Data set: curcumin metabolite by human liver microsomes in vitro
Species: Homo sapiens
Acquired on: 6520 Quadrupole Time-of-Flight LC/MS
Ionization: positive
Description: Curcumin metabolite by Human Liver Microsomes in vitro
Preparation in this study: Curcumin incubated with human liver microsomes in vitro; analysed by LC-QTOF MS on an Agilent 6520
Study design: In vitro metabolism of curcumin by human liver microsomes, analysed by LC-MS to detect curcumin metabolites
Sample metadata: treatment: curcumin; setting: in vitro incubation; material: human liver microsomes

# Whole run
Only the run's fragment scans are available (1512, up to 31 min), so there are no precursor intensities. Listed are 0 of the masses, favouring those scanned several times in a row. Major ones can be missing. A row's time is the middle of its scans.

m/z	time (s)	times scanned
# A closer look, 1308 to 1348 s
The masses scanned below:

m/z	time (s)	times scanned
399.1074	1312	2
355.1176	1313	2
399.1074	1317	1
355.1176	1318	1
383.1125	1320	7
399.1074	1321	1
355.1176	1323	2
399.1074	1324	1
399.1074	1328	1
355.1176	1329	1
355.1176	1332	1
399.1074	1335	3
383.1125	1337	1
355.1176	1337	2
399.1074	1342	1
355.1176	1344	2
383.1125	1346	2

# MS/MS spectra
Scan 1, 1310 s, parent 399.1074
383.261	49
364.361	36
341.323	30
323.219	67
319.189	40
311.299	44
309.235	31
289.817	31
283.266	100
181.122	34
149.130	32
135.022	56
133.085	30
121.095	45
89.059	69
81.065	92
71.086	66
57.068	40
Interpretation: Best ion formula, uncertain: C21H19O8+. This scan alone may not settle the call. Much of the strong signal is not assigned to this ion.

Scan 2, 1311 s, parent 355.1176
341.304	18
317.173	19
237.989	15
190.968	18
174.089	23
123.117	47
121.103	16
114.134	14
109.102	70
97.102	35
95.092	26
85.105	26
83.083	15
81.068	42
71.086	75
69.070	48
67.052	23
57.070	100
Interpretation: By mass alone: 123.117 C9H15+, 69.070 C5H9+, 57.070 C4H9+. No formula scored well. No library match.

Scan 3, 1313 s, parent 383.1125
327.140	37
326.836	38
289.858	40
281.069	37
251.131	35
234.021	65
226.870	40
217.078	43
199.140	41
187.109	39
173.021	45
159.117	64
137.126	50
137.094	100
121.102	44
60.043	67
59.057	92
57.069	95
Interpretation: By mass alone: 121.102 C9H13+, 60.043 C2H6NO+, 57.069 C4H9+. No formula scored well. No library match.

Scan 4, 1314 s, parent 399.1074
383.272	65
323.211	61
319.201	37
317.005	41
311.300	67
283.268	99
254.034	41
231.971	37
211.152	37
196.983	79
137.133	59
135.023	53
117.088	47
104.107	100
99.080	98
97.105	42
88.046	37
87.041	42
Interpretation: Best ion formula, uncertain: C21H19O8+. This scan alone may not settle the call. Much of the strong signal is not assigned to this ion.

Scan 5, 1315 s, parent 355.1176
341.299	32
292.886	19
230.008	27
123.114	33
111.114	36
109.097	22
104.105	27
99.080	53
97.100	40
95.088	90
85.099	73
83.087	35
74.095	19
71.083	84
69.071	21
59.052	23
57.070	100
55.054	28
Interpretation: Best ion formula, uncertain: C20H19O6+. Much of the strong signal is not assigned to this ion.

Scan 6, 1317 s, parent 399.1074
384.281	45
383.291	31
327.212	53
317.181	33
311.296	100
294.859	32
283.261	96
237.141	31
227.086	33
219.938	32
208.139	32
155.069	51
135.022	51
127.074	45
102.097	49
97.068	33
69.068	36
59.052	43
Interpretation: Best ion formula, uncertain: C21H19O8+. This scan alone may not settle the call. Much of the strong signal is not assigned to this ion.

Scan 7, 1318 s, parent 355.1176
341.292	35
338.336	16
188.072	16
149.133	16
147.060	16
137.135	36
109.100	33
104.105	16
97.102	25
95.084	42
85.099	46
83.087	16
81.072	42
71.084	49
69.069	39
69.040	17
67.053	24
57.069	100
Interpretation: Best ion formula, uncertain: C20H19O6+. This scan alone may not settle the call. Much of the strong signal is not assigned to this ion.

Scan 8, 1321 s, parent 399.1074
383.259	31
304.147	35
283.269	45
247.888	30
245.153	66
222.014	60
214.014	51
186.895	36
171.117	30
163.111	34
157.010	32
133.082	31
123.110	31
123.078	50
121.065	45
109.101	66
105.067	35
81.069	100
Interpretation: Best ion formula, uncertain: C21H19O8+. Much of the strong signal is not assigned to this ion.

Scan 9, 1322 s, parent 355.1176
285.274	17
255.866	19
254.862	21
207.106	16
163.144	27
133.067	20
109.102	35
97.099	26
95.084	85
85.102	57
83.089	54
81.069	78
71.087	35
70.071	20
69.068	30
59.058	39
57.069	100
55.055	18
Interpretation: Best ion formula, uncertain: C20H19O6+. Much of the strong signal is not assigned to this ion.

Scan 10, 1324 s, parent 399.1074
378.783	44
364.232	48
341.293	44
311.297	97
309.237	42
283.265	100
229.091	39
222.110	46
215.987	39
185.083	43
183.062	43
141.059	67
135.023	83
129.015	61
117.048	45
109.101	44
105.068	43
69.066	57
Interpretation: Best ion formula, uncertain: C21H19O8+. This scan alone may not settle the call. Much of the strong signal is not assigned to this ion.

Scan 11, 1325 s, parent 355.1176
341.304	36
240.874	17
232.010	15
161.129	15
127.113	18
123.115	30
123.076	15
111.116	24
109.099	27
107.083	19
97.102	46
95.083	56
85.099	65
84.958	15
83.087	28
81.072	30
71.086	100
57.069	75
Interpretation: By mass alone: 111.116 C8H15+, 97.102 C7H13+, 57.069 C4H9+. No formula scored well. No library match.

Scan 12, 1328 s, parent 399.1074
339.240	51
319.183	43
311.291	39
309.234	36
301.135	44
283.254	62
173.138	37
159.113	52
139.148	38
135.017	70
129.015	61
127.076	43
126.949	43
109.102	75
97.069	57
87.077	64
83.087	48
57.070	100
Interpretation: Best ion formula, uncertain: C21H19O8+. Much of the strong signal is not assigned to this ion.

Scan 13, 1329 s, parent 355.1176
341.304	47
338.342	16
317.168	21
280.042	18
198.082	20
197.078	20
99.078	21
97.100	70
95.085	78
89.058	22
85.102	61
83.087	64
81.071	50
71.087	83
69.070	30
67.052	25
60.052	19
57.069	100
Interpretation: By mass alone: 97.100 C7H13+, 95.085 C7H11+, 85.102 C6H13+, 69.070 C5H9+. No formula scored well. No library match.

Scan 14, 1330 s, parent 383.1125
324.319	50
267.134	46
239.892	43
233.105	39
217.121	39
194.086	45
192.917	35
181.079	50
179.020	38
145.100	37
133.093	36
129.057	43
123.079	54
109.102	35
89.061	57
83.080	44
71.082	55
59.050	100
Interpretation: By mass alone: 145.100 C11H13+, 109.102 C8H13+, 59.050 C3H7O+. No formula scored well. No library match.

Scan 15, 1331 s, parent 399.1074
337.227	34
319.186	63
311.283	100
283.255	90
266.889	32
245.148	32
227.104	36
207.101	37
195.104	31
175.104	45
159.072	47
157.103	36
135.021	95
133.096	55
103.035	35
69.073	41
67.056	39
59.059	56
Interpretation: Best ion formula, uncertain: C21H19O8+. This scan alone may not settle the call. Much of the strong signal is not assigned to this ion.

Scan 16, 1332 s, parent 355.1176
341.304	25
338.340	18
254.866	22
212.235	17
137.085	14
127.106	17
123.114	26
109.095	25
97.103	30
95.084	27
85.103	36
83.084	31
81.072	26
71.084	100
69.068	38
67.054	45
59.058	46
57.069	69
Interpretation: By mass alone: 83.084 C6H11+, 67.054 C5H7+. No formula scored well. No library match.

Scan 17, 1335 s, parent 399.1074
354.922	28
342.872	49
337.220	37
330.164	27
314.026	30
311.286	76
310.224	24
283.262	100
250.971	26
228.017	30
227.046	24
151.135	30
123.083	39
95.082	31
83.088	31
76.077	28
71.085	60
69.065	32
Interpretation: By mass alone: 71.085 C5H11+. No formula scored well. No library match.

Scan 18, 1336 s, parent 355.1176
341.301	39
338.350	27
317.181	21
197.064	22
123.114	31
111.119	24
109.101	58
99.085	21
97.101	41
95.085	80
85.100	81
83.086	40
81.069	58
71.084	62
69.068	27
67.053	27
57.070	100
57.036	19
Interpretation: Best ion formula, uncertain: C20H19O6+.

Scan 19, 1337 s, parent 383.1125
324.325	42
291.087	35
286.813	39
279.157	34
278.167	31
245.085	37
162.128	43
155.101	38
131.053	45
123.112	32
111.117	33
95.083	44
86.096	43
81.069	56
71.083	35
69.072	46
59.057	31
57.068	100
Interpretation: By mass alone: 162.128 C11H16N+, 111.117 C8H15+, 86.096 C5H12N+, 81.069 C6H9+. Possible markers: 86.096 (leucine or isoleucine immonium). No formula scored well. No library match.

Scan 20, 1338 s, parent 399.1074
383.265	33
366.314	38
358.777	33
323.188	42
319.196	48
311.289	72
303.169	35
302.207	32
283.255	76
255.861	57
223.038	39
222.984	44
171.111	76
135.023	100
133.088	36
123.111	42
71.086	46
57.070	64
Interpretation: Best ion formula, uncertain: C21H19O8+. Much of the strong signal is not assigned to this ion.

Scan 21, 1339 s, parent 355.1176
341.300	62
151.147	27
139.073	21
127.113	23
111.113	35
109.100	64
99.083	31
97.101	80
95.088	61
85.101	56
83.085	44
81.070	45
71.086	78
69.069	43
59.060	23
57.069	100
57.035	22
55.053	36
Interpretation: Best ion formula, uncertain: C20H19O6+.

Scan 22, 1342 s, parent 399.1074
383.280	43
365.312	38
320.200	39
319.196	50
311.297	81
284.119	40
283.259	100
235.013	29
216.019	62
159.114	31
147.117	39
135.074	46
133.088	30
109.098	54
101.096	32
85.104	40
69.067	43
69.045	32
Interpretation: By mass alone: 147.117 C11H15+, 69.045 C3H5N2+. No formula scored well. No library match.

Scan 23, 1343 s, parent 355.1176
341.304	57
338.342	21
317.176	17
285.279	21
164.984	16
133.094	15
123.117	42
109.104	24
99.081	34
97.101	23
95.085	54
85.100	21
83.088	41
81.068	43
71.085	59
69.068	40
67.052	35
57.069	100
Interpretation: Best ion formula, uncertain: C20H19O6+. Much of the strong signal is not assigned to this ion.

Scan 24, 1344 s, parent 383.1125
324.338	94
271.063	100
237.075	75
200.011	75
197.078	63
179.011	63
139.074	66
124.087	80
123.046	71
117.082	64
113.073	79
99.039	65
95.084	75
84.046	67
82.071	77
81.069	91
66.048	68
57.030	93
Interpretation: Best ion formula, uncertain: C21H19O7+. Much of the strong signal is not assigned to this ion.

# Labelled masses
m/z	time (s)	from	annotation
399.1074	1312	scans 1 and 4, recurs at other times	tentatively C21H19O8+ (the spectrum may be mixed) (perhaps background, or a peak's tail)
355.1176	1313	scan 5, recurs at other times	tentatively C20H19O6+ (the spectrum may be mixed) (perhaps background, or a peak's tail)
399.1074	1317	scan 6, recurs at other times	tentatively C21H19O8+ (the spectrum may be mixed) (perhaps background, or a peak's tail)
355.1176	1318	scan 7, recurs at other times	tentatively C20H19O6+ (the spectrum may be mixed) (perhaps background, or a peak's tail)
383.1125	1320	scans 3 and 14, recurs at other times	not assigned (perhaps background, or a peak's tail)
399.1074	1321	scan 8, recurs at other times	tentatively C21H19O8+ (the spectrum may be mixed) (perhaps background, or a peak's tail)
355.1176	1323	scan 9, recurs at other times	tentatively C20H19O6+ (the spectrum may be mixed) (perhaps background, or a peak's tail)
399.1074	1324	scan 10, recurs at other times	tentatively C21H19O8+ (the spectrum may be mixed) (perhaps background, or a peak's tail)
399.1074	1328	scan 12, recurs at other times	tentatively C21H19O8+ (the spectrum may be mixed) (perhaps background, or a peak's tail)
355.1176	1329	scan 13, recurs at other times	not assigned (perhaps background, or a peak's tail)
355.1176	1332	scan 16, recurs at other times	not assigned (perhaps background, or a peak's tail)
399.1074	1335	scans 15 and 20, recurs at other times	tentatively C21H19O8+ (the spectrum may be mixed) (perhaps background, or a peak's tail)
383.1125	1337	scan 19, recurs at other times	not assigned (perhaps background, or a peak's tail)
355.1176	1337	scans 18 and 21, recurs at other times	tentatively C20H19O6+ (perhaps background, or a peak's tail)
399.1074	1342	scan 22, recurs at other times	not assigned (perhaps background, or a peak's tail)
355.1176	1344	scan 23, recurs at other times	tentatively C20H19O6+ (the spectrum may be mixed) (perhaps background, or a peak's tail)
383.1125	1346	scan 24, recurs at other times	tentatively C21H19O7+ (the spectrum may be mixed) (perhaps background, or a peak's tail)